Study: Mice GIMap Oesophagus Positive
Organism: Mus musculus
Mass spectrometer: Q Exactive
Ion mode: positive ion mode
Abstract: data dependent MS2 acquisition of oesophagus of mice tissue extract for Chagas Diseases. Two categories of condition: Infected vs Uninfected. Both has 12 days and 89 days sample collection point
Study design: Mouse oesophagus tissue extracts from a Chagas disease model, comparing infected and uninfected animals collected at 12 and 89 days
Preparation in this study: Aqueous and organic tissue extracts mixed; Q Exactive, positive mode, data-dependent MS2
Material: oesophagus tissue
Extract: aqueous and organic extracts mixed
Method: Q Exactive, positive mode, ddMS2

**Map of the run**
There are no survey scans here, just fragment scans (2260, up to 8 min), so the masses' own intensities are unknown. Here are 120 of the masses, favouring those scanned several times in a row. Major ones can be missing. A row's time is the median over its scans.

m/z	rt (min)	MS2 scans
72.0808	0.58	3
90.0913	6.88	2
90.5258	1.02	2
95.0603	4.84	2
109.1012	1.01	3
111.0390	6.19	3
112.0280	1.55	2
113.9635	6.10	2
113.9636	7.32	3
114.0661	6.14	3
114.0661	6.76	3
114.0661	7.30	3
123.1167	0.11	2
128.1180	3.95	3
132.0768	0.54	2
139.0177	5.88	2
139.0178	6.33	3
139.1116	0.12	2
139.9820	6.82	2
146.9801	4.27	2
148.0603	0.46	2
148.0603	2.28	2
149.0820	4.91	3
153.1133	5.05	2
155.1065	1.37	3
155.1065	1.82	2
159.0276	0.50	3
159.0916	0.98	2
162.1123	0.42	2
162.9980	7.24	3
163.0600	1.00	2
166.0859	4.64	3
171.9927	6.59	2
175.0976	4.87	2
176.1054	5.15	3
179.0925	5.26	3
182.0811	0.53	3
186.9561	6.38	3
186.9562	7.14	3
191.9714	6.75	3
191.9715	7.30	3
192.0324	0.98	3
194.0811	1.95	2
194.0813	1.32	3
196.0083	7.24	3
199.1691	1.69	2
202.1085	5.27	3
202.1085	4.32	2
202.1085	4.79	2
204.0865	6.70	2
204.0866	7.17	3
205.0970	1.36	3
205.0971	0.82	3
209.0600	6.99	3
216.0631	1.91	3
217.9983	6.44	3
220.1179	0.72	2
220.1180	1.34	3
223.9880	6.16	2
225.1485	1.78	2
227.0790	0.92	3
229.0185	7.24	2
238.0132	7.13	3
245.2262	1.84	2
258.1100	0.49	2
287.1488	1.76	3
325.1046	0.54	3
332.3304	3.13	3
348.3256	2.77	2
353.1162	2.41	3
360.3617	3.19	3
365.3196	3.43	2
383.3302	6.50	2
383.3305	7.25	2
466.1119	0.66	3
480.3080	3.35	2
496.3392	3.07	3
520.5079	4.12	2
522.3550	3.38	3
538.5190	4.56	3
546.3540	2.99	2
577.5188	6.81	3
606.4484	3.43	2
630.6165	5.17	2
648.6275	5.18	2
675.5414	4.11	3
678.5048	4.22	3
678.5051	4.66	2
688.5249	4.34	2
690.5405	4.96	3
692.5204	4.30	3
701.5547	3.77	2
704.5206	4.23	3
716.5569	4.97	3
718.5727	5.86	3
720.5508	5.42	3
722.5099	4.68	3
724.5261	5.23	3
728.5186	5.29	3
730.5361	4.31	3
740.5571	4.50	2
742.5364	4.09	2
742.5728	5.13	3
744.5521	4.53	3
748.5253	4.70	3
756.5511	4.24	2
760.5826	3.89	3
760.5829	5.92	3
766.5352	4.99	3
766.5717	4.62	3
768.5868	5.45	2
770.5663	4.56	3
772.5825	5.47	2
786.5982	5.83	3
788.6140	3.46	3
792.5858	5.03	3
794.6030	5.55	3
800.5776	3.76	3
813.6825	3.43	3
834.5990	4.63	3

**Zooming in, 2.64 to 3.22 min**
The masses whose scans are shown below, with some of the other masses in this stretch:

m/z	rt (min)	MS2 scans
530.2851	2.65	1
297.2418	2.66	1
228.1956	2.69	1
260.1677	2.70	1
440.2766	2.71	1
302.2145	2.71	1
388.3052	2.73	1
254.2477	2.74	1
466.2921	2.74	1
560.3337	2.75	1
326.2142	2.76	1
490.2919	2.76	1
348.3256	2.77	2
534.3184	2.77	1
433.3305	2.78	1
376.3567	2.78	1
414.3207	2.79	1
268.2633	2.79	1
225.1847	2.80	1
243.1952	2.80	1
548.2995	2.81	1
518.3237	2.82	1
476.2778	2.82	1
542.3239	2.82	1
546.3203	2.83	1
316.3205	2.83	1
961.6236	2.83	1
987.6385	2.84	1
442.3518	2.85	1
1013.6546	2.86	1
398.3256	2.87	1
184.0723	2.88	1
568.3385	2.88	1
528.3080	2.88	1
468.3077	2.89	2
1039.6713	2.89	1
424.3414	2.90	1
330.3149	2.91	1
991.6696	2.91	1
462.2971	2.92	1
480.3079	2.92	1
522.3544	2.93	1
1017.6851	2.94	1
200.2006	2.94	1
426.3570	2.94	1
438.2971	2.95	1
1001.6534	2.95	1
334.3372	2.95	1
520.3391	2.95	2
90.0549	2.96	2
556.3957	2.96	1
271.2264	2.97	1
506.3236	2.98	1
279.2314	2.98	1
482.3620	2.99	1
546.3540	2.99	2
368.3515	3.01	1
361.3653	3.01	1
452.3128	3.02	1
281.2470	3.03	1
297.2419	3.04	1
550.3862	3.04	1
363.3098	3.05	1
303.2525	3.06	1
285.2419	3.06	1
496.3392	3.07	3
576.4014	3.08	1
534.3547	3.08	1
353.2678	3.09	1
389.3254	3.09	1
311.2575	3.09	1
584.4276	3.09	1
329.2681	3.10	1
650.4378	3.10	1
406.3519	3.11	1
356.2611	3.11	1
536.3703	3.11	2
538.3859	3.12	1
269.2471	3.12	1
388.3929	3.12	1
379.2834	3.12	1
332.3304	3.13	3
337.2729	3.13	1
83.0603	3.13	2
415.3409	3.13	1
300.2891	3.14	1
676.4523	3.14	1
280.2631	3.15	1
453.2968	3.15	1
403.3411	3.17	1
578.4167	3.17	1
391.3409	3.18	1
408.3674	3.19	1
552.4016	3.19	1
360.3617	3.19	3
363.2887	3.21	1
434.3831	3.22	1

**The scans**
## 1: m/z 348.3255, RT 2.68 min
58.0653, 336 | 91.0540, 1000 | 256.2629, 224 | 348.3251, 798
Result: C23H42NO+; most likely C23H42NO as [M]+. No structure assigned.
Annotated peaks: m/z 58.0653 C3H8N+; m/z 91.0540 C7H7+; m/z 256.2629 C16H34NO+ loss of C7H8; m/z 348.3251 C23H42NO+ (precursor)
Possible structures for C23H42NO [M]+ (probability): 18% C[N+](C)(CCCCCCCCCCCCCCO)Cc1ccccc1 (in silico); 82% something else

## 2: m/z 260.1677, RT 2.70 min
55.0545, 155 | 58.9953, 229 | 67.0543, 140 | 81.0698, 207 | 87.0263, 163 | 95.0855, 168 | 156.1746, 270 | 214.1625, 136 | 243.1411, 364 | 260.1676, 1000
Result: [M+H]+ of C13H25NO2S; best candidate, uncertain: 2-nonyl-1,3-thiazolidine-4-carboxylic acid, CCCCCCCCCC1NC(C(=O)O)CS1. Class: Carboxylic acids and derivatives.
Annotated peaks: m/z 55.0545 C4H7+; m/z 58.9953 C2H3S+; m/z 67.0543 C5H7+; m/z 81.0698 C6H9+; m/z 87.0263 C4H7S+; m/z 95.0855 C7H11+; m/z 156.1746 C10H22N+; m/z 214.1625 C12H24NS+ loss of CH2O2; m/z 243.1411 C13H23O2S+ loss of NH3; m/z 260.1676 C13H26NO2S+ (precursor)
Possible structures for C13H25NO2S [M+H]+ (probability): 57% 2-nonyl-1,3-thiazolidine-4-carboxylic acid, CCCCCCCCCC1NC(C(=O)O)CS1; 43% something else

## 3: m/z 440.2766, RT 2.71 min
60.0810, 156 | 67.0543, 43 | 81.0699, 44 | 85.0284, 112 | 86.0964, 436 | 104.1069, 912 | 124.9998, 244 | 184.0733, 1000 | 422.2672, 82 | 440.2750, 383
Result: Lipid: LPC 12:0 (C20H42NO7P, [M+H]+). The spectrum gives chain length, not branching or attachment site.
Annotated peaks: m/z 60.0810 C3H10N+; m/z 67.0543 C5H7+; m/z 81.0699 C6H9+; m/z 85.0284 C4H5O2+; m/z 86.0964 C5H12N+; m/z 104.1069 C5H14NO+; m/z 124.9998 C2H6O4P+; m/z 184.0733 C5H15NO4P+; m/z 422.2672 C20H41NO6P+ loss of H2O; m/z 440.2750 C20H43NO7P+ (precursor)

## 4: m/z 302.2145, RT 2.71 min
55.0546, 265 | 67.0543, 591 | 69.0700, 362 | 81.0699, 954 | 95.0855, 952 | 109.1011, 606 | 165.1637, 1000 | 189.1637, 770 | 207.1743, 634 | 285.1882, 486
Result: Best ion formula, uncertain: C16H32NO2S+.
Annotated peaks: m/z 55.0546 C4H7+; m/z 67.0543 C5H7+; m/z 69.0700 C5H9+; m/z 81.0699 C6H9+; m/z 95.0855 C7H11+; m/z 109.1011 C8H13+; m/z 165.1637 C12H21+; m/z 189.1637 C14H21+; m/z 207.1743 C14H23O+; m/z 285.1882 C16H29O2S+ loss of NH3

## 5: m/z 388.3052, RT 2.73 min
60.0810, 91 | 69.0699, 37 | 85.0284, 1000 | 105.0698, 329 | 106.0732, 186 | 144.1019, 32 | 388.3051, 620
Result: Fragments are those of a acylcarnitine. Mass fits CAR 14:0;O, C21H41NO5, as [M+H]+. The places of the oxygens and of any double bond are not determined.
Annotated peaks: m/z 60.0810 C3H10N+; m/z 85.0284 C4H5O2+; m/z 105.0698 C8H9+; m/z 388.3051 C21H42NO5+ (precursor)

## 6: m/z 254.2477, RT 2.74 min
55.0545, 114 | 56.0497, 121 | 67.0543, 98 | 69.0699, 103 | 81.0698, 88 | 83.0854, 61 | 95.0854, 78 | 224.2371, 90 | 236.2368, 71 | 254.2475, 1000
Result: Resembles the [M+H-H2O]+ spectrum of SPB 18:1;O2 (m/z 282.2791); the precursor differs by -C2H4. That gives C16H32NO+. The formula is firmer than the structure.
Annotated peaks: m/z 55.0545 C4H7+; m/z 56.0497 C3H6N+; m/z 67.0543 C5H7+; m/z 69.0699 C5H9+; m/z 81.0698 C6H9+; m/z 83.0854 C6H11+; m/z 95.0854 C7H11+; m/z 224.2371 C15H30N+ loss of CH2O; m/z 236.2368 C16H30N+ loss of H2O; m/z 254.2475 C16H32NO+ (precursor)

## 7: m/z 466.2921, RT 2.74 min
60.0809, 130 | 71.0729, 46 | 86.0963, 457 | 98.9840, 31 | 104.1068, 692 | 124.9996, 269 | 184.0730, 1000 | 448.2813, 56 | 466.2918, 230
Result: lysophosphatidylcholine; LPC 14:1; C22H44NO7P; [M+H]+. The chain is known only by its carbons and double bonds.
Annotated peaks: m/z 60.0809 C3H10N+; m/z 86.0963 C5H12N+; m/z 104.1068 C5H14NO+; m/z 124.9996 C2H6O4P+; m/z 184.0730 C5H15NO4P+; m/z 448.2813 C22H43NO6P+ loss of H2O; m/z 466.2918 C22H45NO7P+ (precursor)

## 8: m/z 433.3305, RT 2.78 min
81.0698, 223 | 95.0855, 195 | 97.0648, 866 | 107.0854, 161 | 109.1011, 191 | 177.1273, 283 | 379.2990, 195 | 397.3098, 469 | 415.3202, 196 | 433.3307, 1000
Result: Level 3: related to the [M+H]+ ion of Oxprenoate, CCCC1C=C2CC(=O)CCC2(C)C2CCC3(C)C(CCC3(O)CCC(=O)O)C12, with +C2H6 (+30.0470 Da). That gives C27H44O4 ([M+H]+). The scaffold is a hypothesis.
Annotated peaks: m/z 81.0698 C6H9+; m/z 95.0855 C7H11+; m/z 97.0648 C6H9O+; m/z 107.0854 C8H11+; m/z 109.1011 C8H13+; m/z 177.1273 C12H17O+; m/z 379.2990 C27H39O+ loss of 3 H2O; m/z 397.3098 C27H41O2+ loss of 2 H2O; m/z 415.3202 C27H43O3+ loss of H2O; m/z 433.3307 C27H45O4+ (precursor)

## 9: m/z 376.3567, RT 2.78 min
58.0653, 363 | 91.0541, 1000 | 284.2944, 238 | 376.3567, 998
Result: C25H46NO+; most likely C25H46NO as [M]+. No structure assigned. Class: Benzene and substituted derivatives.
Annotated peaks: m/z 58.0653 C3H8N+; m/z 91.0541 C7H7+; m/z 284.2944 C18H38NO+ loss of C7H8; m/z 376.3567 C25H46NO+ (precursor)
Possible structures for C25H46NO [M]+ (probability): 18% C[N+](C)(CCCCCCCCCCCCCCCCO)Cc1ccccc1 (in silico); 82% something else

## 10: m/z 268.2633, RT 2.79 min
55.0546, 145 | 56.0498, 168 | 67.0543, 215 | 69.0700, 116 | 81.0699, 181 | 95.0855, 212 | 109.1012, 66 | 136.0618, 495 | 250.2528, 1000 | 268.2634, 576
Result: Ion formula C17H34NO+; adduct and structure open.
Annotated peaks: m/z 55.0546 C4H7+; m/z 56.0498 C3H6N+; m/z 67.0543 C5H7+; m/z 69.0700 C5H9+; m/z 81.0699 C6H9+; m/z 95.0855 C7H11+; m/z 109.1012 C8H13+; m/z 250.2528 C17H32N+ loss of H2O; m/z 268.2634 C17H34NO+ (precursor)

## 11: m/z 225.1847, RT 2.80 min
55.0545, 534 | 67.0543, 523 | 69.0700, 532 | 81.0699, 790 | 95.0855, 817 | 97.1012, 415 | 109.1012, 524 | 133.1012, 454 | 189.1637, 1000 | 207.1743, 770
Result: Neutral losses: H2O to 207.1743, 2 H2O to 189.1637. Low-mass fragments fit 109.1012 C8H13+, 97.1012 C7H13+, 95.0855 C7H11+, 81.0699 C6H9+, 69.0700 C5H9+, 67.0543 C5H7+, 55.0545 C4H7+. No confident formula. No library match.

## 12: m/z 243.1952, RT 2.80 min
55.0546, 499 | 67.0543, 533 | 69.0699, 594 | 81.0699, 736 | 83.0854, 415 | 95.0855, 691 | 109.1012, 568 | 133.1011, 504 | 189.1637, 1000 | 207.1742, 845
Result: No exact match. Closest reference: FA 18:2;O ([M+H]+ 297.2424), shifted by -54.0470 (-C4H6). So [M+H]+ of C14H26O3. The link is tentative.
Annotated peaks: m/z 55.0546 C4H7+; m/z 67.0543 C5H7+; m/z 69.0699 C5H9+; m/z 81.0699 C6H9+; m/z 83.0854 C6H11+; m/z 95.0855 C7H11+; m/z 109.1012 C8H13+; m/z 133.1011 C10H13+; m/z 189.1637 C14H21+ loss of 3 H2O; m/z 207.1742 C14H23O+ loss of 2 H2O

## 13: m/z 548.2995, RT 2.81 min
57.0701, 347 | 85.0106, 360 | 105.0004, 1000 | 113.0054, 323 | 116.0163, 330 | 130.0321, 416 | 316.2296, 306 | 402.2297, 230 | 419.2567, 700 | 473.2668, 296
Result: C25H46N3O8S+; most likely C25H45N3O8S as [M+H]+. No structure assigned. Class: Carboxylic acids and derivatives.
Annotated peaks: m/z 57.0701 C4H9+; m/z 85.0106 C4H5S+; m/z 105.0004 C3H5O2S+; m/z 113.0054 C5H5OS+; m/z 116.0163 C4H6NOS+; m/z 130.0321 C5H8NOS+; m/z 316.2296 C17H34NO2S+; m/z 402.2297 C20H36NO5S+; m/z 419.2567 C20H39N2O5S+; m/z 473.2668 C23H41N2O6S+ loss of C2H5NO2
Possible structures for C25H45N3O8S [M+H]+ (probability): 20% CCCCCCCCCCCCOC(=O)CCSCC(NC(=O)CCC(N)C(=O)O)C(=O)NCC(=O)O (in silico); 80% something else

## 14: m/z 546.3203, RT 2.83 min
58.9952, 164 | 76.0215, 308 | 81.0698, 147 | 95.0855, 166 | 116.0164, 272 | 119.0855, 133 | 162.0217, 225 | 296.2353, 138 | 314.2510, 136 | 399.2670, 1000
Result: C26H48N3O7S+; most likely C26H47N3O7S as [M+H]+. No structure assigned. Class: Carboxylic acids and derivatives.
Annotated peaks: m/z 58.9952 C2H3S+; m/z 76.0215 C2H6NS+; m/z 81.0698 C6H9+; m/z 95.0855 C7H11+; m/z 116.0164 C4H6NOS+; m/z 119.0855 C9H11+; m/z 162.0217 C5H8NO3S+; m/z 314.2510 C18H36NOS+; m/z 399.2670 C21H39N2O3S+

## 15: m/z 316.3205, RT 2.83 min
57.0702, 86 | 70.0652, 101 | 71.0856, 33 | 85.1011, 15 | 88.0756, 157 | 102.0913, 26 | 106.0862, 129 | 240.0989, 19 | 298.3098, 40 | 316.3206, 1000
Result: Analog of Lauryldiethanolamine (CCCCCCCCCCCCN(CCO)CCO); mass difference +42.0470, +C3H6. Likely C19H41NO2, observed as [M+H]+. Most simply C3H6 more (longer chain), position undetermined. The formula is firmer than the structure.
Annotated peaks: m/z 57.0702 C4H9+; m/z 70.0652 C4H8N+; m/z 71.0856 C5H11+; m/z 85.1011 C6H13+; m/z 88.0756 C4H10NO+; m/z 102.0913 C5H12NO+; m/z 106.0862 C4H12NO2+; m/z 298.3098 C19H40NO+ loss of H2O; m/z 316.3206 C19H42NO2+ (precursor)

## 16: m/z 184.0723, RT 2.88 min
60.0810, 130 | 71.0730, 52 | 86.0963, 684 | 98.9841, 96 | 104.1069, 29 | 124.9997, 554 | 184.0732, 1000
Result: Ion formula C5H15NO4P+; adduct and structure open. May be an in-source fragment.
Annotated peaks: m/z 60.0810 C3H10N+; m/z 86.0963 C5H12N+ loss of H3PO4; m/z 98.9841 H4O4P+ loss of C5H11N; m/z 104.1069 C5H14NO+ loss of HPO3; m/z 124.9997 C2H6O4P+ loss of C3H9N; m/z 184.0732 C5H15NO4P+ (precursor)

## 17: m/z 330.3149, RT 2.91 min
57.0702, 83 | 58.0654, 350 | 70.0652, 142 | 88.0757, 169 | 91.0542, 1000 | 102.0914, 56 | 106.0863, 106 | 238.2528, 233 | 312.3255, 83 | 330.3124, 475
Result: Ion formula C23H40N+; adduct and structure open. Class: Benzene and substituted derivatives.
Annotated peaks: m/z 57.0702 C4H9+; m/z 58.0654 C3H8N+; m/z 70.0652 C4H8N+; m/z 91.0542 C7H7+; m/z 238.2528 C16H32N+ loss of C7H8; m/z 330.3124 C23H40N+ (precursor)

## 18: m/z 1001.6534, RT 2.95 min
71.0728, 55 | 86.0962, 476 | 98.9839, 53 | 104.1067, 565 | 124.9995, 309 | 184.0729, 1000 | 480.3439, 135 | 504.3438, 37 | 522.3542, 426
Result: Low-mass fragments fit 104.1067 C5H14NO+, 86.0962 C5H12N+. Possible markers: 104.1067 (choline). No confident formula. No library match.

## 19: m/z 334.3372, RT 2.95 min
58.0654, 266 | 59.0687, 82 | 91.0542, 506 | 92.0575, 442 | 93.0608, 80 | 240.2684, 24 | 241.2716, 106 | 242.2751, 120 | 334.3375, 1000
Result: Best ion formula, uncertain: C23H42N+. The selected precursor is its M+2 isotope peak.

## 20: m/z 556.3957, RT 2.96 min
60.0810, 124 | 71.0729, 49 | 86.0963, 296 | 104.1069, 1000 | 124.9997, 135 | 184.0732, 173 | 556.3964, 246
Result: Best ion formula, uncertain: C27H59NO8P+. Another ion of the same compound would help confirm this.
Annotated peaks: m/z 60.0810 C3H10N+; m/z 86.0963 C5H12N+; m/z 104.1069 C5H14NO+; m/z 124.9997 C2H6O4P+; m/z 184.0732 C5H15NO4P+; m/z 556.3964 C27H59NO8P+ (precursor)

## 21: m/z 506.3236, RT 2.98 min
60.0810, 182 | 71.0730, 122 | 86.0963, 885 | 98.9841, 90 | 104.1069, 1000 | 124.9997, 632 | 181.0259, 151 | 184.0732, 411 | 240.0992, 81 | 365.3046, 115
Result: Ion formula C25H49NO7P+; adduct and structure open. Class: Glycerophospholipids.
Annotated peaks: m/z 60.0810 C3H10N+; m/z 86.0963 C5H12N+; m/z 98.9841 H4O4P+; m/z 104.1069 C5H14NO+; m/z 124.9997 C2H6O4P+; m/z 181.0259 C5H10O5P+; m/z 184.0732 C5H15NO4P+; m/z 240.0992 C8H19NO5P+; m/z 365.3046 C23H41O3+

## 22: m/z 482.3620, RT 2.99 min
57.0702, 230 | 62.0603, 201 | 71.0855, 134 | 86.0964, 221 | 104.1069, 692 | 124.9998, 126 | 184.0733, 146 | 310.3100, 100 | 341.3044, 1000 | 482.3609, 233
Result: Tentatively the lipid LPC O-16:0 (C24H52NO6P, [M+H]+).
Annotated peaks: m/z 57.0702 C4H9+; m/z 62.0603 C2H8NO+; m/z 71.0855 C5H11+; m/z 86.0964 C5H12N+; m/z 104.1069 C5H14NO+; m/z 124.9998 C2H6O4P+; m/z 184.0733 C5H15NO4P+; m/z 310.3100 C20H40NO+; m/z 341.3044 C21H41O3+; m/z 482.3609 C24H53NO6P+ (precursor)

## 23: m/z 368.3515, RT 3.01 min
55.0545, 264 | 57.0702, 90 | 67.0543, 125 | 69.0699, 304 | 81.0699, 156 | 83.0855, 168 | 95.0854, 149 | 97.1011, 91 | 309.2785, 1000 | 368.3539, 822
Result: Tentatively the lipid FA 18:1 ester of choline (C23H46NO2, [M]+).
Annotated peaks: m/z 55.0545 C4H7+; m/z 57.0702 C4H9+; m/z 67.0543 C5H7+; m/z 69.0699 C5H9+; m/z 81.0699 C6H9+; m/z 83.0855 C6H11+; m/z 95.0854 C7H11+; m/z 97.1011 C7H13+; m/z 309.2785 C20H37O2+ loss of C3H9N; m/z 368.3539 C23H46NO2+ (precursor)

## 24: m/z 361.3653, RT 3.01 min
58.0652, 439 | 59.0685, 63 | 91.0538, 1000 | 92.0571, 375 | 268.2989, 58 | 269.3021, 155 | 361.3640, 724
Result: [M]+ of C25H46N: Cetalkonium, CCCCCCCCCCCCCCCC[N+](C)(C)Cc1ccccc1, or an isomer much like it. Class: Benzene and substituted derivatives. The selected precursor is its M+1 isotope peak.

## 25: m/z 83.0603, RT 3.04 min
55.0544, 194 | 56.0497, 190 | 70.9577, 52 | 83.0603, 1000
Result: C4H7N2+; most likely C4H6N2 as [M+H]+. No structure assigned.

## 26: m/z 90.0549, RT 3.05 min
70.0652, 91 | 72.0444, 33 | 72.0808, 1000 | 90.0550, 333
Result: Ion formula C3H8NO2+; adduct and structure open. May be an in-source fragment. Some main peaks are unassigned, so the spectrum may be mixed.

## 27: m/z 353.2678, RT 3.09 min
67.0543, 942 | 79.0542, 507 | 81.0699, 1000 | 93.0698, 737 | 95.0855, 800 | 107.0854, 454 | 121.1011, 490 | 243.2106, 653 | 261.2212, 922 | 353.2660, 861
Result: MG 18:3, C21H36O4, [M+H]+ (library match).
Annotated peaks: m/z 67.0543 C5H7+; m/z 79.0542 C6H7+; m/z 81.0699 C6H9+; m/z 93.0698 C7H9+; m/z 95.0855 C7H11+; m/z 107.0854 C8H11+; m/z 121.1011 C9H13+; m/z 243.2106 C18H27+; m/z 261.2212 C18H29O+ loss of C3H8O3; m/z 353.2660 C21H37O4+ (precursor)

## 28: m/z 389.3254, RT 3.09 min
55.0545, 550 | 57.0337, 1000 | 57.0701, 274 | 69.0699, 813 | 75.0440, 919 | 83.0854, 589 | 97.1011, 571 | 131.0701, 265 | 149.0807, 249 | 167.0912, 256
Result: Best ion formula, uncertain: C22H45O5+.
Annotated peaks: m/z 55.0545 C4H7+; m/z 57.0337 C3H5O+; m/z 57.0701 C4H9+; m/z 69.0699 C5H9+; m/z 75.0440 C3H7O2+; m/z 83.0854 C6H11+; m/z 97.1011 C7H13+; m/z 131.0701 C6H11O3+; m/z 149.0807 C6H13O4+; m/z 167.0912 C6H15O5+

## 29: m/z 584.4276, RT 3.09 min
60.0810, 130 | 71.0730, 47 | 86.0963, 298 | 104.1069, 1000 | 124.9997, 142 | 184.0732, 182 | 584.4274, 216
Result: Best ion formula, uncertain: C29H63NO8P+. Another ion of the same compound would help confirm this.
Annotated peaks: m/z 60.0810 C3H10N+; m/z 86.0963 C5H12N+; m/z 104.1069 C5H14NO+; m/z 124.9997 C2H6O4P+; m/z 184.0732 C5H15NO4P+; m/z 584.4274 C29H63NO8P+ (precursor)

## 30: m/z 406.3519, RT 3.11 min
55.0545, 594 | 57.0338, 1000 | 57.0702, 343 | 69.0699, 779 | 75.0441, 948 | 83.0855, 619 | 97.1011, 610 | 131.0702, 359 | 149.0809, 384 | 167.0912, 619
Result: Best ion formula, uncertain: C22H48NO5+.
Annotated peaks: m/z 55.0545 C4H7+; m/z 57.0338 C3H5O+; m/z 57.0702 C4H9+; m/z 69.0699 C5H9+; m/z 75.0441 C3H7O2+; m/z 83.0855 C6H11+; m/z 97.1011 C7H13+; m/z 131.0702 C6H11O3+; m/z 149.0809 C6H13O4+; m/z 167.0912 C6H15O5+

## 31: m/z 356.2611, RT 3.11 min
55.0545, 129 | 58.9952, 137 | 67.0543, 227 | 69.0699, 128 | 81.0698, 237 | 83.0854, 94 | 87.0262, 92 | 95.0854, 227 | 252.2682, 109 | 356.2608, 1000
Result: Best ion formula, uncertain: C20H38NO2S+.
Annotated peaks: m/z 55.0545 C4H7+; m/z 58.9952 C2H3S+; m/z 67.0543 C5H7+; m/z 69.0699 C5H9+; m/z 81.0698 C6H9+; m/z 83.0854 C6H11+; m/z 87.0262 C4H7S+; m/z 95.0854 C7H11+; m/z 252.2682 C17H34N+; m/z 356.2608 C20H38NO2S+ (precursor)
Possible structures for C20H37NO2S [M+H]+ (probability): 20% CCCCCCCCC=CCCCCCCC1NC(C(=O)O)CS1 (in silico); 80% something else

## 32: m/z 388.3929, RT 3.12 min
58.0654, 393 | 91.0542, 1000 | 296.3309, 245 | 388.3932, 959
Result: Ion formula C27H50N+; adduct and structure open.
Annotated peaks: m/z 58.0654 C3H8N+; m/z 91.0542 C7H7+; m/z 296.3309 C20H42N+ loss of C7H8; m/z 388.3932 C27H50N+ (precursor)

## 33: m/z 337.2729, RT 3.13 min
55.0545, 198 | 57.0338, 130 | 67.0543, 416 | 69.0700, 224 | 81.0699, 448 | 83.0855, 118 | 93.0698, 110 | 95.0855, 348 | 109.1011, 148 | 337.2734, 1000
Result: Likely the lipid MG 18:2 (C21H38O4, [M+H-H2O]+).
Annotated peaks: m/z 55.0545 C4H7+; m/z 57.0338 C3H5O+; m/z 67.0543 C5H7+; m/z 69.0700 C5H9+; m/z 81.0699 C6H9+; m/z 83.0855 C6H11+; m/z 93.0698 C7H9+; m/z 95.0855 C7H11+; m/z 109.1011 C8H13+; m/z 337.2734 C21H37O3+ (precursor)

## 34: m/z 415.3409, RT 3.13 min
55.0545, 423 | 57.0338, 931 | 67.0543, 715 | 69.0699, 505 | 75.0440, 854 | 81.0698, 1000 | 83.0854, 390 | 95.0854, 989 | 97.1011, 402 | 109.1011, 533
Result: C24H47O5+; most likely C24H46O5 as [M+H]+. No structure assigned. Class: Glycerolipids.
Annotated peaks: m/z 55.0545 C4H7+; m/z 57.0338 C3H5O+; m/z 67.0543 C5H7+; m/z 69.0699 C5H9+; m/z 75.0440 C3H7O2+; m/z 81.0698 C6H9+; m/z 83.0854 C6H11+; m/z 95.0854 C7H11+; m/z 97.1011 C7H13+; m/z 109.1011 C8H13+
Possible structures for C24H48O6 [M+H-H2O]+ (probability): 11% 3-(2,3-Dihydroxypropoxy)-2-hydroxypropyl stearate, CCCCCCCCCCCCCCCCCC(=O)OCC(O)COCC(O)CO; 3% [2-(2,3-dihydroxypropoxy)-3-hydroxypropyl] octadecanoate, CCCCCCCCCCCCCCCCCC(=O)OCC(CO)OCC(O)CO; 86% something else

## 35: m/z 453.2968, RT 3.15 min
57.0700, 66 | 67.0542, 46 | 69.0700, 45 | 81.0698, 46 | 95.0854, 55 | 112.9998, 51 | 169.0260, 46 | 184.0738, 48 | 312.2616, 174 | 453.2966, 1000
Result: Comes out with scan 34, and together they fit one molecule, C24H46O5, as [M+H]+ there and [M+K]+ here. From this scan alone: Low-mass fragments fit 95.0854 C7H11+, 81.0698 C6H9+, 69.0700 C5H9+, 67.0542 C5H7+, 57.0700 C4H9+. No confident formula. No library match.

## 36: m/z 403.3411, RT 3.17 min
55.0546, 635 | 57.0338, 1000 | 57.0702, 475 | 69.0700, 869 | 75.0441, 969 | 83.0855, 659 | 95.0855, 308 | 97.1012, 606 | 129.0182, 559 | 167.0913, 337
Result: Best ion formula, uncertain: C23H47O5+.
Annotated peaks: m/z 55.0546 C4H7+; m/z 57.0338 C3H5O+; m/z 57.0702 C4H9+; m/z 69.0700 C5H9+; m/z 75.0441 C3H7O2+; m/z 83.0855 C6H11+; m/z 95.0855 C7H11+; m/z 97.1012 C7H13+; m/z 167.0913 C6H15O5+

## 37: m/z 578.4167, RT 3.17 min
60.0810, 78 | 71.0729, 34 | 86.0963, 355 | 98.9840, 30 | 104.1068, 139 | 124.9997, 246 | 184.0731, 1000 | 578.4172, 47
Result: [M+H]+ of LPC 22:1, C30H60NO7P (rule-based lipid annotation).
Annotated peaks: m/z 60.0810 C3H10N+; m/z 86.0963 C5H12N+; m/z 104.1068 C5H14NO+; m/z 124.9997 C2H6O4P+; m/z 184.0731 C5H15NO4P+; m/z 578.4172 C30H61NO7P+ (precursor)

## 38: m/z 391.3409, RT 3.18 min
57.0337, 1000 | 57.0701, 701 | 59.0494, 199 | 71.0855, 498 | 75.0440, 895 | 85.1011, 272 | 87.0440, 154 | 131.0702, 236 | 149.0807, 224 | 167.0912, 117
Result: Ion formula C22H47O5+; adduct and structure open. Class: Glycerolipids.
Annotated peaks: m/z 57.0337 C3H5O+; m/z 57.0701 C4H9+; m/z 59.0494 C3H7O+; m/z 71.0855 C5H11+; m/z 75.0440 C3H7O2+; m/z 85.1011 C6H13+; m/z 87.0440 C4H7O2+; m/z 131.0702 C6H11O3+; m/z 149.0807 C6H13O4+; m/z 167.0912 C6H15O5+

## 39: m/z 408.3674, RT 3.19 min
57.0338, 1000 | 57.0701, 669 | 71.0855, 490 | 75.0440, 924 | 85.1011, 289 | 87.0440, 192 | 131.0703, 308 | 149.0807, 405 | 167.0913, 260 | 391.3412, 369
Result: C22H50NO5+; most likely C22H46O5 as [M+NH4]+. No structure assigned.
Annotated peaks: m/z 57.0338 C3H5O+; m/z 57.0701 C4H9+; m/z 71.0855 C5H11+; m/z 75.0440 C3H7O2+; m/z 85.1011 C6H13+; m/z 87.0440 C4H7O2+; m/z 131.0703 C6H11O3+; m/z 149.0807 C6H13O4+; m/z 167.0913 C6H15O5+; m/z 391.3412 C22H47O5+ loss of NH3
Possible structures for C22H46O5 [M+NH4]+ (probability): 43% 3-(3-hexadecoxy-2-hydroxypropoxy)propane-1,2-diol, CCCCCCCCCCCCCCCCOCC(O)COCC(O)CO; 17% CC(C)CCCC(C)CCCC(C)CCCOCC(O)COCC(O)CO; 40% something else

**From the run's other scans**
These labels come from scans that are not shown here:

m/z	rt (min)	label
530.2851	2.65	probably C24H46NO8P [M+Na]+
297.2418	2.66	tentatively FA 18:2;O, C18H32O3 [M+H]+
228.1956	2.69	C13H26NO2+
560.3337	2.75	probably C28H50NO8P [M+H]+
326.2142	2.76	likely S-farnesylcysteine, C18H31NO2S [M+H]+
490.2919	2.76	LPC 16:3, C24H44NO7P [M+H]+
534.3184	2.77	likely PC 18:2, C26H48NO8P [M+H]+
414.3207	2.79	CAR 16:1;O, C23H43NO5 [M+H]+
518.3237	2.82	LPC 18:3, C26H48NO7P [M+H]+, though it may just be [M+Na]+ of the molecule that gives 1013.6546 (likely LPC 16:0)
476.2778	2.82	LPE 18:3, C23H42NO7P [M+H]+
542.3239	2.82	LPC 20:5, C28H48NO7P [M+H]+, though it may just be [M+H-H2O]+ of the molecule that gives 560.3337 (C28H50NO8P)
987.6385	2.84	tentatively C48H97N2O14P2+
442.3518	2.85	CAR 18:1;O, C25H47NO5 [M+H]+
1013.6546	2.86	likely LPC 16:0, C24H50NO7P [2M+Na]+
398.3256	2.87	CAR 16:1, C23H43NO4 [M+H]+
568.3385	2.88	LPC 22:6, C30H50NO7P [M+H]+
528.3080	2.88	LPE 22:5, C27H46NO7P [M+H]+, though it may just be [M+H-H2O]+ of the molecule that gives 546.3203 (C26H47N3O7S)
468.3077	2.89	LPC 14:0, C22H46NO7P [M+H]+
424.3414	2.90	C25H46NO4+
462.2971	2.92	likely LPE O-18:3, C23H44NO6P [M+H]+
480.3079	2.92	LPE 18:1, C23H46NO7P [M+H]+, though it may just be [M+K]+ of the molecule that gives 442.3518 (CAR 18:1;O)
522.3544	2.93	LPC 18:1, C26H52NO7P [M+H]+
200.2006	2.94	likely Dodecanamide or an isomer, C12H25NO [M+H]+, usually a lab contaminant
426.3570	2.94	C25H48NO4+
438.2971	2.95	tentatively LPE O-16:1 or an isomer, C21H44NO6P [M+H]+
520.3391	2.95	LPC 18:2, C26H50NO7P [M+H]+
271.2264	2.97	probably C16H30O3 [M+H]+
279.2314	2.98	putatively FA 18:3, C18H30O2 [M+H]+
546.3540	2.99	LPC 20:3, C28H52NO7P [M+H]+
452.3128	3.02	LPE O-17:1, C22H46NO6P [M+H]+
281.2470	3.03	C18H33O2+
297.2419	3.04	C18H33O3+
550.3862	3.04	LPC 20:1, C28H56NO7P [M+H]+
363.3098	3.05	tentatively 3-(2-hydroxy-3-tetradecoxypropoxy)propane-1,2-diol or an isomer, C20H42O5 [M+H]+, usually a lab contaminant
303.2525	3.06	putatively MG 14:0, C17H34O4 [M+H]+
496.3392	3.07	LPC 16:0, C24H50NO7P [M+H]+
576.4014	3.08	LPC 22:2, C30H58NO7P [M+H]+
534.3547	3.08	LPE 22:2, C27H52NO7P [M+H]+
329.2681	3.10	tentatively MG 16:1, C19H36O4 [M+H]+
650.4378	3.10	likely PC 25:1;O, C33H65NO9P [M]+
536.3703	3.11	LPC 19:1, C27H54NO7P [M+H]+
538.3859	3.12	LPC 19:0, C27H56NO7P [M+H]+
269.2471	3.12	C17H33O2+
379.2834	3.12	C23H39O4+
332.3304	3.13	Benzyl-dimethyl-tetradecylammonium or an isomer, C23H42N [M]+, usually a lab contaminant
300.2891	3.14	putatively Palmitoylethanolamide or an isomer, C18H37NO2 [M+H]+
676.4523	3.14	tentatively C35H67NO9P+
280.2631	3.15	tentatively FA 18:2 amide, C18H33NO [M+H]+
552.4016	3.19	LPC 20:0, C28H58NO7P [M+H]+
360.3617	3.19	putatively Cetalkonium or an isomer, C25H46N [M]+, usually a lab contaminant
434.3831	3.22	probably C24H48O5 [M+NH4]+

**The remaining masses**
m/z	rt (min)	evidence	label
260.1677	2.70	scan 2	tentatively 2-nonyl-1,3-thiazolidine-4-carboxylic acid, C13H25NO2S [M+H]+
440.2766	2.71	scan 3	LPC 12:0, C20H42NO7P [M+H]+
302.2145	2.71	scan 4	tentatively C16H32NO2S+
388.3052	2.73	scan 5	CAR 14:0;O, C21H41NO5 [M+H]+
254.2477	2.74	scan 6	C16H32NO+
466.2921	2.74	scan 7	LPC 14:1, C22H44NO7P [M+H]+
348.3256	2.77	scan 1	probably C23H42NO [M]+
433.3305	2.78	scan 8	probably C27H44O4 [M+H]+
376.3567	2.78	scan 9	probably C25H46NO [M]+
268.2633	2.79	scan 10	C17H34NO+
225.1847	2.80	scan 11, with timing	probably [M+H-H2O]+ of the molecule that gives 243.1952 (C14H26O3)
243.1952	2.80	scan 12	probably C14H26O3 [M+H]+
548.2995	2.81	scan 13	probably C25H45N3O8S [M+H]+
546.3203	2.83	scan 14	probably C26H47N3O7S [M+H]+
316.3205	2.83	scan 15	probably C19H41NO2 [M+H]+
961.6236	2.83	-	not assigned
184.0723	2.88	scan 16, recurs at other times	C5H15NO4P+ (perhaps background, or a peak's tail)
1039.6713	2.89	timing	probably [2M+H]+ of the molecule that gives 520.3391 (LPC 18:2)
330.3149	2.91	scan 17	C23H40N+
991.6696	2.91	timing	probably [2M+H]+ of the molecule that gives 1013.6546 (likely LPC 16:0)
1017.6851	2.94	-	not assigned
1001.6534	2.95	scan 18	not assigned
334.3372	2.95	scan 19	perhaps an isotope peak of C23H42N+
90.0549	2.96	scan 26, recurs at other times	probably C3H8NO2+ (the spectrum may be mixed) (perhaps background, or a peak's tail)
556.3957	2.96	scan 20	tentatively C27H59NO8P+
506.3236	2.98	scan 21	C25H49NO7P+
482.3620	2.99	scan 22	tentatively LPC O-16:0, C24H52NO6P [M+H]+
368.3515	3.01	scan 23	tentatively FA 18:1 ester of choline, C23H46NO2 [M]+
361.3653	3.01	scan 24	perhaps an isotope peak of C25H46N+
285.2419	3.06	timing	probably [M+H-H2O]+ of the molecule that gives 303.2525 (putatively MG 14:0)
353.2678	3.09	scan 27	putatively MG 18:3, C21H36O4 [M+H]+
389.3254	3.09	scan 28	tentatively C22H45O5+
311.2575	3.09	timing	probably [M+H-H2O]+ of the molecule that gives 329.2681 (tentatively MG 16:1)
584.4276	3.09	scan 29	tentatively C29H63NO8P+
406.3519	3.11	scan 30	tentatively C22H48NO5+
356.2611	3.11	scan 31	tentatively C20H38NO2S+
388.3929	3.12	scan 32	C27H50N+
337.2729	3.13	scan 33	likely MG 18:2, C21H38O4 [M+H-H2O]+
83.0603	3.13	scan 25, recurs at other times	probably C4H6N2 [M+H]+ (perhaps background, or a peak's tail)
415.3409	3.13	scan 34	probably C24H46O5 [M+H]+
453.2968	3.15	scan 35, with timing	probably [M+K]+ of the molecule that gives 415.3409 (C24H46O5)
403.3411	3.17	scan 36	tentatively C23H47O5+
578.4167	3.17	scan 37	LPC 22:1, C30H60NO7P [M+H]+
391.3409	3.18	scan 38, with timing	probably [M+H]+ of the molecule that gives 408.3674 (C22H46O5)
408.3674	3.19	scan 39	probably C22H46O5 [M+NH4]+
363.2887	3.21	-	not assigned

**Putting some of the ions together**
- At 2.80 min, 2 masses probably come from one molecule, C14H26O3: 243.1952 [M+H]+ and 225.1847 [M+H-H2O]+.
- At 2.86 min, 2 masses probably come from one molecule, likely LPC 16:0 (C24H50NO7P): 1013.6546 [2M+Na]+ and 991.6696 [2M+H]+.
- At 2.95 min, 2 masses probably come from one molecule, LPC 18:2 (C26H50NO7P): 520.3391 [M+H]+ and 1039.6713 [2M+H]+.
- At 3.06 min, 2 masses probably come from one molecule, putatively MG 14:0 (C17H34O4): 303.2525 [M+H]+ and 285.2419 [M+H-H2O]+.
- At 3.10 min, 2 masses probably come from one molecule, tentatively MG 16:1 (C19H36O4): 329.2681 [M+H]+ and 311.2575 [M+H-H2O]+.
- At 3.13 min, 2 masses probably come from one molecule, C24H46O5: 415.3409 [M+H]+ and 453.2968 [M+K]+.
- At 3.19 min, 2 masses probably come from one molecule, C22H46O5: 408.3674 [M+NH4]+ and 391.3409 [M+H]+.